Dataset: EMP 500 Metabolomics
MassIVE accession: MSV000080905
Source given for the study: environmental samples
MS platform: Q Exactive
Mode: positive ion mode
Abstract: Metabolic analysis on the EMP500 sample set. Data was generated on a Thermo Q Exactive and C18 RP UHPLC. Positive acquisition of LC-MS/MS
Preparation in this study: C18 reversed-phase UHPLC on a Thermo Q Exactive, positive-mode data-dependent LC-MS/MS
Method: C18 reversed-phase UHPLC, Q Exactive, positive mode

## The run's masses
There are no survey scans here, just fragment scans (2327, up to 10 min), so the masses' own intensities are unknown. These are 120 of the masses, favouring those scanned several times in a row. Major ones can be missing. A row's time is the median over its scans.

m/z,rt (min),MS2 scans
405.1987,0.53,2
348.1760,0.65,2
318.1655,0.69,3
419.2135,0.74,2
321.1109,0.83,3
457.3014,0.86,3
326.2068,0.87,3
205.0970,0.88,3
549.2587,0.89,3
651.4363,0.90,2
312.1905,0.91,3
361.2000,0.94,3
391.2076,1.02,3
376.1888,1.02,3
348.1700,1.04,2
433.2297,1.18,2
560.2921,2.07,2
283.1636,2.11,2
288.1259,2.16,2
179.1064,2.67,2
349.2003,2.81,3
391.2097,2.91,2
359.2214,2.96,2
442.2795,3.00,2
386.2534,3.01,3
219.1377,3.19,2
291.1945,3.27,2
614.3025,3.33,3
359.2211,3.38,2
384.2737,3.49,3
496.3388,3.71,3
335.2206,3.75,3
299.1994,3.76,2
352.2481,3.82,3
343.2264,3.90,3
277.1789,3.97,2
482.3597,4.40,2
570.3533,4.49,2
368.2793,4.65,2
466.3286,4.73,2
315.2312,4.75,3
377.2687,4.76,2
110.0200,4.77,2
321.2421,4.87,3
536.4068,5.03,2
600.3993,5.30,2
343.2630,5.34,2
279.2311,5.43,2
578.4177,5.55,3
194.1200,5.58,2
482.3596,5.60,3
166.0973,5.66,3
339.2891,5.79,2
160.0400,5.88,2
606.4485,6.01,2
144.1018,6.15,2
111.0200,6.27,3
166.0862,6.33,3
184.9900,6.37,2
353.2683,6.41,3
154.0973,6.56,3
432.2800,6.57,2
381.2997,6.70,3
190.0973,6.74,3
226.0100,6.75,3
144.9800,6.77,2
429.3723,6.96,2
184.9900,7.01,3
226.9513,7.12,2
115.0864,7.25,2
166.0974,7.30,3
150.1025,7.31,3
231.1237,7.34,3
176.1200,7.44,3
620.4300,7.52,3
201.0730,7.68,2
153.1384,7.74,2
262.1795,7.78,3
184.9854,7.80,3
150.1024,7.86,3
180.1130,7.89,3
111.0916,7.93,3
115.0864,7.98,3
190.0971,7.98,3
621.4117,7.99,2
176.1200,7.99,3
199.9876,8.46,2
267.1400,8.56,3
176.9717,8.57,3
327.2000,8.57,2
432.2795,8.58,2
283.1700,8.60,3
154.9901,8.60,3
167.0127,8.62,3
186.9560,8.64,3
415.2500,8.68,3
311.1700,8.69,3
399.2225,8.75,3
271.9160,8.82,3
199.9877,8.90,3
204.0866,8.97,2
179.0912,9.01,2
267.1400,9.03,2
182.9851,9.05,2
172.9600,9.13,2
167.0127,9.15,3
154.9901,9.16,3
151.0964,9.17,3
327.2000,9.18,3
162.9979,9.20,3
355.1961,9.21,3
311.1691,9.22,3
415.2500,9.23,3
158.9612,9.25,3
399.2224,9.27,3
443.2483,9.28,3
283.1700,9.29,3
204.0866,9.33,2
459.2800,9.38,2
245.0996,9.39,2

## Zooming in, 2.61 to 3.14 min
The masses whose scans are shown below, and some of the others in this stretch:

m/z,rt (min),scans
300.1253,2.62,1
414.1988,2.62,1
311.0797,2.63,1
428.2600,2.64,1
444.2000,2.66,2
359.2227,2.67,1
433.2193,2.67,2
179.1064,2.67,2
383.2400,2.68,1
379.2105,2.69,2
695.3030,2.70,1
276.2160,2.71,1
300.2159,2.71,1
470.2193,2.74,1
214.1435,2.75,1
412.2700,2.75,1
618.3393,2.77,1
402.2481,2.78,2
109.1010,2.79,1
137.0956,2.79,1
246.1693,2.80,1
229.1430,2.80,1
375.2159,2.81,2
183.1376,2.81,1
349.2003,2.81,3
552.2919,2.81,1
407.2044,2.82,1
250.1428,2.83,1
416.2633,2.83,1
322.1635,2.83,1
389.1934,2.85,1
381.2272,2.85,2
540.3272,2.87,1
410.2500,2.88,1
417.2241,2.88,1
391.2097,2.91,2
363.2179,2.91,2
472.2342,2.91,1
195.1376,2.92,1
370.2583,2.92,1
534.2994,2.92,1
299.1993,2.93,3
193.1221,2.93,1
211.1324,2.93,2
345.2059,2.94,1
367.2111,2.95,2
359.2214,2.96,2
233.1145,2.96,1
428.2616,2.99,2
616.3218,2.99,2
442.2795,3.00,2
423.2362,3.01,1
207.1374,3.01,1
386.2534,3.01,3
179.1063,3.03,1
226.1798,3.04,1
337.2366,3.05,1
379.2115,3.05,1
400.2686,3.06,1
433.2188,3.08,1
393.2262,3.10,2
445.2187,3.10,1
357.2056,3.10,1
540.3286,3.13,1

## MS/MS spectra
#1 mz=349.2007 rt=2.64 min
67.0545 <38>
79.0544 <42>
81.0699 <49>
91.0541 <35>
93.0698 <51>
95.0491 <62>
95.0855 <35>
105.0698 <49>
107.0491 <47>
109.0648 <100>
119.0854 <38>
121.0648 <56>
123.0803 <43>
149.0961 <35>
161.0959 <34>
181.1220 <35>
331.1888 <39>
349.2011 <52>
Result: Likely formula C20H28O5 ([M+H]+, ion C20H29O5+). Estimated probability 0.83.
Fragment ions:
  349.2011 precursor
  331.1888 C20H27O4+ loss of H2O
  181.1220 C11H17O2+
  161.0959 C11H13O+
  149.0961 C10H13O+
  123.0803 C8H11O+
  121.0648 C8H9O+
  119.0854 C9H11+
  109.0648 C7H9O+
  107.0491 C7H7O+
  105.0698 C8H9+
  95.0855 C7H11+
  95.0491 C6H7O+
  93.0698 C7H9+
  91.0541 C7H7+
  81.0699 C6H9+
  79.0544 C6H7+
  67.0545 C5H7+

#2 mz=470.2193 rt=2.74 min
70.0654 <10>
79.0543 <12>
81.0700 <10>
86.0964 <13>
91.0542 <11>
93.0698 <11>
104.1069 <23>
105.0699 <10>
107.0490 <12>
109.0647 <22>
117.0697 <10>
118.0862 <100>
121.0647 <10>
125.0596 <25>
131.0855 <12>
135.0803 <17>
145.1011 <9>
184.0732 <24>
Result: Candidate ion formulas, none certain: C23H36NO7S+, score 0.73. If C23H36NO7S+: assigned ions: 145.1011 C11H13+, 135.0803 C9H11O+, 131.0855 C10H11+, 125.0596 C7H9O2+, 121.0647 C8H9O+, 118.0862 C5H12NO2+, 117.0697 C9H9+, 109.0647 C7H9O+, 107.0490 C7H7O+, 105.0699 C8H9+, 104.1069 C5H14NO+, 93.0698 C7H9+, 91.0542 C7H7+, 86.0964 C5H12N+, 81.0700 C6H9+, 79.0543 C6H7+, 70.0654 C4H8N+.

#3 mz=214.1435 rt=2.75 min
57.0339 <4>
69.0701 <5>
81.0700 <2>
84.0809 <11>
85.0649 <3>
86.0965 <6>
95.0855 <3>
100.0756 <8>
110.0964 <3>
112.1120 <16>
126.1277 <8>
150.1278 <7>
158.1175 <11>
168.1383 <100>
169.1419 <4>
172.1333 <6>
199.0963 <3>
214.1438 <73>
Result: Likely formula C11H19NO3 ([M+H]+, ion C11H20NO3+). Estimated probability 0.93. Likely class: Carboxylic acids and derivatives.
Fragment ions:
  214.1438 precursor
  172.1333 C9H18NO2+ loss of C2H2O
  168.1383 C10H18NO+ loss of CH2O2
  158.1175 C8H16NO2+ loss of C3H4O
  150.1278 C10H16N+ loss of CH2O2 + H2O
  126.1277 C8H16N+ loss of C3H4O3
  112.1120 C7H14N+
  100.0756 C5H10NO+
  86.0965 C5H12N+
  84.0809 C5H10N+
  69.0701 C5H9+
  57.0339 C3H5O+

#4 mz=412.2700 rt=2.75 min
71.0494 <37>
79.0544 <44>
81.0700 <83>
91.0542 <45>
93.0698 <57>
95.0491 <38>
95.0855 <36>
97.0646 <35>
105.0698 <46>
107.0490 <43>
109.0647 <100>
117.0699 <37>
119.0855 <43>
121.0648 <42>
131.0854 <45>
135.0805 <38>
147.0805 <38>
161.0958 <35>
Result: The ion is C22H38NO6+. Estimated probability 1.00.
Fragment ions:
  161.0958 C11H13O+
  147.0805 C10H11O+
  135.0805 C9H11O+
  131.0854 C10H11+
  121.0648 C8H9O+
  119.0855 C9H11+
  117.0699 C9H9+
  109.0647 C7H9O+
  107.0490 C7H7O+
  105.0698 C8H9+
  97.0646 C6H9O+
  95.0855 C7H11+
  95.0491 C6H7O+
  93.0698 C7H9+
  91.0542 C7H7+
  81.0700 C6H9+
  79.0544 C6H7+
  71.0494 C4H7O+

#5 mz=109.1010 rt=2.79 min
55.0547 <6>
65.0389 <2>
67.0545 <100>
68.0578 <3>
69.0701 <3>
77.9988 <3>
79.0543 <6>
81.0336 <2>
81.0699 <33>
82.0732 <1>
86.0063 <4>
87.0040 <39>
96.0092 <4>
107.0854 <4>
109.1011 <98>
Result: The ion is C8H13+. Possibly formed in the source. Estimated probability 1.00.
Fragment ions:
  109.1011 precursor
  81.0699 C6H9+ loss of C2H4
  79.0543 C6H7+ loss of C2H6
  67.0545 C5H7+ loss of C3H6
  55.0547 C4H7+ loss of C4H6

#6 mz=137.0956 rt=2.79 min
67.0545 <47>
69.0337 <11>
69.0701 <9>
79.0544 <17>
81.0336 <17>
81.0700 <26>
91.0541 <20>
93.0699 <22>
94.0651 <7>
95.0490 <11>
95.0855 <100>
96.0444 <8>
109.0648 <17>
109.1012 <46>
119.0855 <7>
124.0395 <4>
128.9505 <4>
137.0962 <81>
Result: The ion is C9H13O+. Estimated probability 1.00.
Fragment ions:
  137.0962 precursor
  119.0855 C9H11+ loss of H2O
  109.1012 C8H13+ loss of CO
  109.0648 C7H9O+ loss of C2H4
  95.0855 C7H11+ loss of C2H2O
  95.0490 C6H7O+ loss of C3H6
  93.0699 C7H9+ loss of C2H4O
  91.0541 C7H7+ loss of C2H6O
  81.0700 C6H9+ loss of C3H4O
  81.0336 C5H5O+ loss of C4H8
  79.0544 C6H7+ loss of C3H6O
  69.0701 C5H9+ loss of C4H4O
  69.0337 C4H5O+ loss of C5H8
  67.0545 C5H7+ loss of C4H6O

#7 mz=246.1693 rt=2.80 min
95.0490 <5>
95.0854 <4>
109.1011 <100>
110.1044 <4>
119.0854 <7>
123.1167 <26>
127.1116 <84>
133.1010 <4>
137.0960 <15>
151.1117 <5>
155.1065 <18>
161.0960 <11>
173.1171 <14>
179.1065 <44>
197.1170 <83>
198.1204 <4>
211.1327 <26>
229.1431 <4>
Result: The ion is C12H24NO4+. Estimated probability 1.00. Likely class: Keto acids and derivatives.
Fragment ions:
  211.1327 C12H19O3+ loss of H2O + NH3
  197.1170 C11H17O3+
  179.1065 C11H15O2+
  173.1171 C9H17O3+ loss of C3H7NO
  161.0960 C11H13O+
  155.1065 C9H15O2+ loss of C3H9NO2
  151.1117 C10H15O+
  137.0960 C9H13O+
  133.1010 C10H13+
  127.1116 C8H15O+
  123.1167 C9H15+
  119.0854 C9H11+
  109.1011 C8H13+
  95.0854 C7H11+
  95.0490 C6H7O+

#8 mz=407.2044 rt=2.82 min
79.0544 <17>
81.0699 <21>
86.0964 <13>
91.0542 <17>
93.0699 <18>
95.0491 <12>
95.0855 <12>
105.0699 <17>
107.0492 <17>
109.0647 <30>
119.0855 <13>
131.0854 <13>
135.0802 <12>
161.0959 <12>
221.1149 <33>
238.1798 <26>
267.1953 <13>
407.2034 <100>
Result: Fragments with one fitting formula: 131.0854 C10H11+, 119.0855 C9H11+, 107.0492 C7H7O+, 105.0699 C8H9+, 95.0855 C7H11+, 95.0491 C6H7O+, 93.0699 C7H9+, 91.0542 C7H7+, 86.0964 C5H12N+, 81.0699 C6H9+, 79.0544 C6H7+.

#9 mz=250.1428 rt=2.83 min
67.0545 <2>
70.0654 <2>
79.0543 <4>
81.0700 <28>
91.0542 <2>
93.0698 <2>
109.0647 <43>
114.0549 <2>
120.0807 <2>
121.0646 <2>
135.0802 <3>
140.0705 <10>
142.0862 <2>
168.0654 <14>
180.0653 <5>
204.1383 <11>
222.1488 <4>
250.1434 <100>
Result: The ion is C14H20NO3+. Estimated probability 0.99.
Fragment ions:
  250.1434 precursor
  222.1488 C13H20NO2+ loss of CO
  204.1383 C13H18NO+ loss of CH2O2
  180.0653 C9H10NO3+ loss of C5H10
  168.0654 C8H10NO3+ loss of C6H10
  142.0862 C7H12NO2+
  140.0705 C7H10NO2+
  135.0802 C9H11O+
  121.0646 C8H9O+
  120.0807 C8H10N+
  114.0549 C5H8NO2+
  109.0647 C7H9O+
  93.0698 C7H9+
  91.0542 C7H7+
  81.0700 C6H9+
  79.0543 C6H7+
  70.0654 C4H8N+
  67.0545 C5H7+

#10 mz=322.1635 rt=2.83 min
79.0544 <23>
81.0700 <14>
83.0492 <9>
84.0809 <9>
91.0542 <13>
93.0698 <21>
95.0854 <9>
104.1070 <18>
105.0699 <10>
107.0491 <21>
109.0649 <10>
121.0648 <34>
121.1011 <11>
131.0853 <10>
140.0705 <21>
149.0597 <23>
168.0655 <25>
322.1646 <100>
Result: Ion formula probably C17H24NO5+. Estimated probability 0.82.
Fragment ions:
  322.1646 precursor
  168.0655 C8H10NO3+
  149.0597 C9H9O2+
  140.0705 C7H10NO2+
  131.0853 C10H11+
  121.1011 C9H13+
  121.0648 C8H9O+
  109.0649 C7H9O+
  107.0491 C7H7O+
  105.0699 C8H9+
  104.1070 C5H14NO+
  95.0854 C7H11+
  93.0698 C7H9+
  91.0542 C7H7+
  84.0809 C5H10N+
  83.0492 C5H7O+
  81.0700 C6H9+
  79.0544 C6H7+

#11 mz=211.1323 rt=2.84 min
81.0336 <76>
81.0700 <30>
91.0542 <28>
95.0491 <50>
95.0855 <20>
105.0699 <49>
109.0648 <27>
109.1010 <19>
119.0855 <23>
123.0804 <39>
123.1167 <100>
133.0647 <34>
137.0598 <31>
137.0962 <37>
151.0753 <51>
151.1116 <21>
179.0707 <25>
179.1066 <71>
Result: The ion is C12H19O3+. Estimated probability 1.00.
Fragment ions:
  179.1066 C11H15O2+ loss of CH4O
  151.1116 C10H15O+ loss of C2H4O2
  151.0753 C9H11O2+ loss of C3H8O
  137.0962 C9H13O+ loss of C3H6O2
  137.0598 C8H9O2+ loss of C4H10O
  133.0647 C9H9O+
  123.1167 C9H15+ loss of C3H4O3
  123.0804 C8H11O+ loss of C4H8O2
  119.0855 C9H11+ loss of C3H8O3
  109.1010 C8H13+
  109.0648 C7H9O+
  105.0699 C8H9+
  95.0855 C7H11+
  95.0491 C6H7O+
  91.0542 C7H7+
  81.0700 C6H9+
  81.0336 C5H5O+

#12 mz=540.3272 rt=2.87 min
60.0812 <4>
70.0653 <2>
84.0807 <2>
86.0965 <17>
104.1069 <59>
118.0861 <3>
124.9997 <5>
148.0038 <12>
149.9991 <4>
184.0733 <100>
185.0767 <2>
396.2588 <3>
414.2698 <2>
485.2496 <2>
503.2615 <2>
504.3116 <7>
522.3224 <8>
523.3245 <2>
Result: Likely formula C25H50NO9P ([M+H]+, ion C25H51NO9P+). Estimated probability 0.82. Likely class: Glycerophospholipids.
Fragment ions:
  184.0733 C5H15NO4P+
  124.9997 C2H6O4P+
  104.1069 C5H14NO+
  86.0965 C5H12N+
  60.0812 C3H10N+

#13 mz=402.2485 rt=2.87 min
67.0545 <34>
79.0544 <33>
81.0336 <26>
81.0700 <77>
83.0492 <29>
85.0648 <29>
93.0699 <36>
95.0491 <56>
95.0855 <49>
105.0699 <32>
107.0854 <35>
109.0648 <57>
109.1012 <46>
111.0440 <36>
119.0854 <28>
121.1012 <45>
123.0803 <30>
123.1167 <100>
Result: The ion is C20H36NO7+. Another ion of the same compound would help confirm this. Estimated probability 0.97.
Fragment ions:
  123.1167 C9H15+
  123.0803 C8H11O+
  121.1012 C9H13+
  119.0854 C9H11+
  111.0440 C6H7O2+
  109.1012 C8H13+
  109.0648 C7H9O+
  107.0854 C8H11+
  105.0699 C8H9+
  95.0855 C7H11+
  95.0491 C6H7O+
  93.0699 C7H9+
  85.0648 C5H9O+
  83.0492 C5H7O+
  81.0700 C6H9+
  81.0336 C5H5O+
  79.0544 C6H7+
  67.0545 C5H7+

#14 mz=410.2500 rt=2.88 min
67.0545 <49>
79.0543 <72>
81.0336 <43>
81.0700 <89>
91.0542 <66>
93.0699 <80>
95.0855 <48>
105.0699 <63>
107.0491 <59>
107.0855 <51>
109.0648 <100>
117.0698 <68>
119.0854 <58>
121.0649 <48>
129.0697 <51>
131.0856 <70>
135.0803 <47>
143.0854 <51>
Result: The ion is C22H36NO6+. Estimated probability 0.99.
Fragment ions:
  143.0854 C11H11+
  135.0803 C9H11O+
  131.0856 C10H11+
  129.0697 C10H9+
  121.0649 C8H9O+
  119.0854 C9H11+
  117.0698 C9H9+
  109.0648 C7H9O+
  107.0855 C8H11+
  107.0491 C7H7O+
  105.0699 C8H9+
  95.0855 C7H11+
  93.0699 C7H9+
  91.0542 C7H7+
  81.0700 C6H9+
  81.0336 C5H5O+
  79.0543 C6H7+
  67.0545 C5H7+

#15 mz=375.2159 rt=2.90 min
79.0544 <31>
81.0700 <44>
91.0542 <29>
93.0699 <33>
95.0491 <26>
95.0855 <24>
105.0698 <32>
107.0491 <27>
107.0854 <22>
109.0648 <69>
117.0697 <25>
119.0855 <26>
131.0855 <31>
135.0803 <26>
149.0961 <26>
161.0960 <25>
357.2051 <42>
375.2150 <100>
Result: Likely formula C20H32O5 ([M+Na]+, ion C20H32NaO5+). Another ion of the same compound would help confirm this. Estimated probability 0.81.
Fragment ions:
  375.2150 precursor
  357.2051 C20H30NaO4+ loss of H2O
  161.0960 C11H13O+
  149.0961 C10H13O+
  135.0803 C9H11O+
  131.0855 C10H11+
  119.0855 C9H11+
  117.0697 C9H9+
  109.0648 C7H9O+
  107.0854 C8H11+
  107.0491 C7H7O+
  105.0698 C8H9+
  95.0855 C7H11+
  95.0491 C6H7O+
  93.0699 C7H9+
  91.0542 C7H7+
  81.0700 C6H9+
  79.0544 C6H7+

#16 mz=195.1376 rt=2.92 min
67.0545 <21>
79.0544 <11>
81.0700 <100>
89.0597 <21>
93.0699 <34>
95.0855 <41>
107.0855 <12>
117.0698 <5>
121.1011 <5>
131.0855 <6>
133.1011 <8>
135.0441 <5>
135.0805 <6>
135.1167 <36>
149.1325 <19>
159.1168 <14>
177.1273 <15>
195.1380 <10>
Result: The ion is C12H19O2+. Estimated probability 1.00.
Fragment ions:
  195.1380 precursor
  177.1273 C12H17O+ loss of H2O
  159.1168 C12H15+ loss of 2 H2O
  149.1325 C11H17+ loss of CH2O2
  135.1167 C10H15+ loss of C2H4O2
  135.0805 C9H11O+ loss of C3H8O
  133.1011 C10H13+ loss of C2H6O2
  131.0855 C10H11+
  121.1011 C9H13+ loss of C3H6O2
  117.0698 C9H9+
  107.0855 C8H11+ loss of C4H8O2
  95.0855 C7H11+
  93.0699 C7H9+
  81.0700 C6H9+
  79.0544 C6H7+
  67.0545 C5H7+

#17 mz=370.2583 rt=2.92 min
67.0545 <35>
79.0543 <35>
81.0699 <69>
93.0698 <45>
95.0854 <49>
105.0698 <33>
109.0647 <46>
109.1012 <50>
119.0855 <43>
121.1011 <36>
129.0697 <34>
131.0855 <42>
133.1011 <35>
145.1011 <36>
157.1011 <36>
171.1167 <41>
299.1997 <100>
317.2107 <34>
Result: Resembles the [M+NH4]+ spectrum of 7-hydroxy-1,4a-dimethyl-9-oxo-7-propan-2-yl-2,3,4,4b,5,6,10,10a-octahydrophenanthrene-1-carboxylic acid (CC(C)C1(O)C=C2C(=O)CC3C(C)(C(=O)O)CCCC3(C)C2CC1, m/z 352.2482); the precursor differs by +H2O. Ion formula C20H36NO5+. Treat the relationship as a lead only.
Fragment ions:
  171.1167 C13H15+
  157.1011 C12H13+
  145.1011 C11H13+
  133.1011 C10H13+
  131.0855 C10H11+
  129.0697 C10H9+
  121.1011 C9H13+
  119.0855 C9H11+
  109.1012 C8H13+
  109.0647 C7H9O+
  105.0698 C8H9+
  95.0854 C7H11+
  93.0698 C7H9+
  81.0699 C6H9+
  79.0543 C6H7+
  67.0545 C5H7+

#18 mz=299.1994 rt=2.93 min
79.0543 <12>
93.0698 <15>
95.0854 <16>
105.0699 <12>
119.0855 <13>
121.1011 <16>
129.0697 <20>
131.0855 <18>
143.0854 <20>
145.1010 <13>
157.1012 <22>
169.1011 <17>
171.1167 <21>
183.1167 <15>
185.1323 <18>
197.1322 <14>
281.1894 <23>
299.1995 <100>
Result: The ion is C20H27O2+. Estimated probability 1.00.
Fragment ions:
  299.1995 precursor
  281.1894 C20H25O+ loss of H2O
  197.1322 C15H17+
  185.1323 C14H17+
  183.1167 C14H15+
  171.1167 C13H15+
  169.1011 C13H13+
  157.1012 C12H13+
  145.1010 C11H13+
  143.0854 C11H11+
  131.0855 C10H11+
  129.0697 C10H9+
  121.1011 C9H13+
  119.0855 C9H11+
  105.0699 C8H9+
  95.0854 C7H11+
  93.0698 C7H9+
  79.0543 C6H7+

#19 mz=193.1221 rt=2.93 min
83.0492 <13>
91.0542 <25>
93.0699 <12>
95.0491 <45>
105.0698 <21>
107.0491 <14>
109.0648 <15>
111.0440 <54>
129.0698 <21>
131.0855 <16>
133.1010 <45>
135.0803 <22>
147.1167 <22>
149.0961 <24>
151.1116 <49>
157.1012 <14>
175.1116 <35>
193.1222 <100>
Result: The ion is C12H17O2+. Estimated probability 1.00.
Fragment ions:
  193.1222 precursor
  175.1116 C12H15O+ loss of H2O
  157.1012 C12H13+ loss of 2 H2O
  151.1116 C10H15O+ loss of C2H2O
  149.0961 C10H13O+ loss of C2H4O
  147.1167 C11H15+ loss of CH2O2
  135.0803 C9H11O+ loss of C3H6O
  133.1010 C10H13+ loss of C2H4O2
  131.0855 C10H11+ loss of C2H6O2
  129.0698 C10H9+
  111.0440 C6H7O2+ loss of C6H10
  109.0648 C7H9O+ loss of C5H8O
  107.0491 C7H7O+ loss of C5H10O
  105.0698 C8H9+ loss of C4H8O2
  95.0491 C6H7O+ loss of C6H10O
  93.0699 C7H9+
  91.0542 C7H7+
  83.0492 C5H7O+

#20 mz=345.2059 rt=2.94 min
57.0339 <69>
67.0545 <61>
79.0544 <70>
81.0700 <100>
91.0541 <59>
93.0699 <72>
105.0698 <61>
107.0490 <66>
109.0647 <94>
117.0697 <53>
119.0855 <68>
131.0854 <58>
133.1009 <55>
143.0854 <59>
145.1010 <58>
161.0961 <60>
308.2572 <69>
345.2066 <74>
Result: Likely formula C21H28O4 ([M+H]+, ion C21H29O4+). Estimated probability 0.82.
Fragment ions:
  345.2066 precursor
  161.0961 C11H13O+
  145.1010 C11H13+
  143.0854 C11H11+
  133.1009 C10H13+
  131.0854 C10H11+
  119.0855 C9H11+
  117.0697 C9H9+
  109.0647 C7H9O+
  107.0490 C7H7O+
  105.0698 C8H9+
  93.0699 C7H9+
  91.0541 C7H7+
  81.0700 C6H9+
  79.0544 C6H7+
  67.0545 C5H7+
  57.0339 C3H5O+

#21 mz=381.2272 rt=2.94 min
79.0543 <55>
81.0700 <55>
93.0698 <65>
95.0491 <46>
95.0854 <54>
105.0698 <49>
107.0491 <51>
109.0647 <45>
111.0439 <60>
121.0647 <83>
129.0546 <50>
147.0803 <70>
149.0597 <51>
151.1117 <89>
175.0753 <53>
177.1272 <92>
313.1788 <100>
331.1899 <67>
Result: The ion is C21H33O6+. Estimated probability 0.99.
Fragment ions:
  331.1899 C20H27O4+
  313.1788 C20H25O3+
  177.1272 C12H17O+
  175.0753 C11H11O2+
  151.1117 C10H15O+
  149.0597 C9H9O2+
  147.0803 C10H11O+
  129.0546 C6H9O3+
  121.0647 C8H9O+
  111.0439 C6H7O2+
  109.0647 C7H9O+
  107.0491 C7H7O+
  105.0698 C8H9+
  95.0854 C7H11+
  95.0491 C6H7O+
  93.0698 C7H9+
  81.0700 C6H9+
  79.0543 C6H7+

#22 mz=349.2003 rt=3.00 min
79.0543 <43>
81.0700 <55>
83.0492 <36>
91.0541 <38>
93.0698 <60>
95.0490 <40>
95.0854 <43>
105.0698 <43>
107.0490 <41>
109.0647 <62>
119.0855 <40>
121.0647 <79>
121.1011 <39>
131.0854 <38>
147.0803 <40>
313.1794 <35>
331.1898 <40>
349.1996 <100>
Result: Likely formula C20H28O5 ([M+H]+, ion C20H29O5+). Estimated probability 0.84.
Fragment ions:
  349.1996 precursor
  331.1898 C20H27O4+ loss of H2O
  313.1794 C20H25O3+ loss of 2 H2O
  147.0803 C10H11O+
  131.0854 C10H11+
  121.1011 C9H13+
  121.0647 C8H9O+
  119.0855 C9H11+
  109.0647 C7H9O+
  107.0490 C7H7O+
  105.0698 C8H9+
  95.0854 C7H11+
  95.0490 C6H7O+
  93.0698 C7H9+
  91.0541 C7H7+
  83.0492 C5H7O+
  81.0700 C6H9+
  79.0543 C6H7+

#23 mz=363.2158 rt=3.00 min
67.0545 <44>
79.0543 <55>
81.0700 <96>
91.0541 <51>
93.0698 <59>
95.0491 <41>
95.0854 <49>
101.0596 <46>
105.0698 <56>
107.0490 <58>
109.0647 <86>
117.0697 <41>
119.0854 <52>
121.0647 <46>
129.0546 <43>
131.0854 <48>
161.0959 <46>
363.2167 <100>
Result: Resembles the [M+H]+ spectrum of 4-acetyloxy-8-(3-oxo-2-pent-2-enylcyclopenten-1-yl)octanoic acid (CCC=CCC1=C(CCCCC(CCC(=O)O)OC(C)=O)CCC1=O, m/z 351.2166); the precursor differs by +C. Formula C21H30O5, [M+H]+. Treat the relationship as a lead only.
Fragment ions:
  363.2167 precursor
  161.0959 C11H13O+
  131.0854 C10H11+
  121.0647 C8H9O+
  119.0854 C9H11+
  117.0697 C9H9+
  109.0647 C7H9O+
  107.0490 C7H7O+
  105.0698 C8H9+
  95.0854 C7H11+
  95.0491 C6H7O+
  93.0698 C7H9+
  91.0541 C7H7+
  81.0700 C6H9+
  79.0543 C6H7+
  67.0545 C5H7+

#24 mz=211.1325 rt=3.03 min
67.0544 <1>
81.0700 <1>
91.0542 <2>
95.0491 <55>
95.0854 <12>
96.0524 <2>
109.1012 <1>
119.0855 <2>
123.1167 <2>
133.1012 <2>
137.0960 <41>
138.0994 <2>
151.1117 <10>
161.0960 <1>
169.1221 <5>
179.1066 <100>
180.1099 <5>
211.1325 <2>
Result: The ion is C12H19O3+. This scan alone may not settle the call. Estimated probability 0.97.
Fragment ions:
  211.1325 precursor
  179.1066 C11H15O2+ loss of CH4O
  169.1221 C10H17O2+ loss of C2H2O
  151.1117 C10H15O+ loss of C2H4O2
  137.0960 C9H13O+ loss of C3H6O2
  95.0854 C7H11+
  95.0491 C6H7O+

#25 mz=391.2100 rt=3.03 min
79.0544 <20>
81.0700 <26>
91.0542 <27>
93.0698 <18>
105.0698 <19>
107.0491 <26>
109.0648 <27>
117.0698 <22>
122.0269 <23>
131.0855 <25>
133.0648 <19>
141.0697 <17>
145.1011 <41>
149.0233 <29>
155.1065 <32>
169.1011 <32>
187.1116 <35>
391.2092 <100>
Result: Likely formula C20H32O6 ([M+Na]+, ion C20H32NaO6+). Another ion of the same compound would help confirm this. Estimated probability 0.89.
Fragment ions:
  391.2092 precursor
  187.1116 C13H15O+
  169.1011 C13H13+
  155.1065 C9H15O2+
  149.0233 C8H5O3+
  145.1011 C11H13+
  141.0697 C11H9+
  133.0648 C9H9O+
  131.0855 C10H11+
  117.0698 C9H9+
  109.0648 C7H9O+
  107.0491 C7H7O+
  105.0698 C8H9+
  93.0698 C7H9+
  91.0542 C7H7+
  81.0700 C6H9+
  79.0544 C6H7+

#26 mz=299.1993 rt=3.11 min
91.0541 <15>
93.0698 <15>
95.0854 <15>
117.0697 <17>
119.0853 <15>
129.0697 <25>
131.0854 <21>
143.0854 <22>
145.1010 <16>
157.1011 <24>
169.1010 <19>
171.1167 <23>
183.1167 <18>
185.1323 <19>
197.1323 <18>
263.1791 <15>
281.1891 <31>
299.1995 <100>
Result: The ion is C20H27O2+. Estimated probability 1.00.
Fragment ions:
  299.1995 precursor
  281.1891 C20H25O+ loss of H2O
  263.1791 C20H23+ loss of 2 H2O
  197.1323 C15H17+
  185.1323 C14H17+
  183.1167 C14H15+
  171.1167 C13H15+
  169.1010 C13H13+
  157.1011 C12H13+
  145.1010 C11H13+
  143.0854 C11H11+
  131.0854 C10H11+
  129.0697 C10H9+
  119.0853 C9H11+
  117.0697 C9H9+
  95.0854 C7H11+
  93.0698 C7H9+
  91.0541 C7H7+

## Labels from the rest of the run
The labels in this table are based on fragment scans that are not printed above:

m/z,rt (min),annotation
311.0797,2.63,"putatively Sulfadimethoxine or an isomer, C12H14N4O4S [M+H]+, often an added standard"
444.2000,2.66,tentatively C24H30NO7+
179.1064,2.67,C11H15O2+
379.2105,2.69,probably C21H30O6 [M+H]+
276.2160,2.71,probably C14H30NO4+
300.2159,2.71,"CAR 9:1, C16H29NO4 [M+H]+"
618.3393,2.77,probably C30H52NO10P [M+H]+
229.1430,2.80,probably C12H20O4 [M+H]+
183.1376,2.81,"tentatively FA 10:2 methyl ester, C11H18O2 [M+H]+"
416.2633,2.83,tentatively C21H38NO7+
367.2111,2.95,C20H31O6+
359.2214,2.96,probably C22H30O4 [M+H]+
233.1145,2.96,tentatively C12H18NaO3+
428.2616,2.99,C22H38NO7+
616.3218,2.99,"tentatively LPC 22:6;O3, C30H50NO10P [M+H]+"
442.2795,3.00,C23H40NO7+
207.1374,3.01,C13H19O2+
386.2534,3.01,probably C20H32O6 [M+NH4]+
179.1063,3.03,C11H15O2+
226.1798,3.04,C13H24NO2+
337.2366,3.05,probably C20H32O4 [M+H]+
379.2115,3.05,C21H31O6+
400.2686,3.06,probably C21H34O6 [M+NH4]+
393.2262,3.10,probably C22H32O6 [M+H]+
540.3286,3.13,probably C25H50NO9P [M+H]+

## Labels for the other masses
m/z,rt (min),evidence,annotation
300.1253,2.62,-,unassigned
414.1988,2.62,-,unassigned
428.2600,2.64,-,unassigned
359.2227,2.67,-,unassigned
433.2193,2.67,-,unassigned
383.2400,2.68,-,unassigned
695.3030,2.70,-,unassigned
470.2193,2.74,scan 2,unassigned
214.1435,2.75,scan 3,probably C11H19NO3 [M+H]+
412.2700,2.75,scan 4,C22H38NO6+
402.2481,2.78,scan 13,probably C20H36NO7+
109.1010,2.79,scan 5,C8H13+
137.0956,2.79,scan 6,C9H13O+
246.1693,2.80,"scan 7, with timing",probably [M+NH4]+ of the molecule that gives 229.1430 (C12H20O4)
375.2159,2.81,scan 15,probably C20H32O5 [M+Na]+
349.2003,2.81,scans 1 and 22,probably C20H28O5 [M+H]+
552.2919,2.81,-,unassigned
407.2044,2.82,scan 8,unassigned
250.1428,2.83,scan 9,C14H20NO3+
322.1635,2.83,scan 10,tentatively C17H24NO5+
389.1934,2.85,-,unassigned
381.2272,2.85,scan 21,C21H33O6+
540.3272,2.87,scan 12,probably C25H50NO9P [M+H]+
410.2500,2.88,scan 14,C22H36NO6+
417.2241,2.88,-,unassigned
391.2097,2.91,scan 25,probably C20H32O6 [M+Na]+
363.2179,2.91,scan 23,probably C21H30O5 [M+H]+
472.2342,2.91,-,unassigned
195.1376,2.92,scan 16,C12H19O2+
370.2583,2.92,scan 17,C20H36NO5+
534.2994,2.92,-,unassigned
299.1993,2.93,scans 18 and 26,C20H27O2+
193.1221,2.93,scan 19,C12H17O2+
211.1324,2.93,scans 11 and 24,C12H19O3+
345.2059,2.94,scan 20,probably C21H28O4 [M+H]+
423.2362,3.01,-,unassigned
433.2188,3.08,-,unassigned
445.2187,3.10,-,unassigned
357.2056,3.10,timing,probably [M+H-2H2O]+ of the molecule that gives 393.2262 (C22H32O6)

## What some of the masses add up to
- At 2.80 min, 2 masses probably come from one molecule, C12H20O4: 229.1430 [M+H]+ and 246.1693 [M+NH4]+.
- At 3.10 min, 2 masses probably come from one molecule, C22H32O6: 393.2262 [M+H]+ and 357.2056 [M+H-2H2O]+.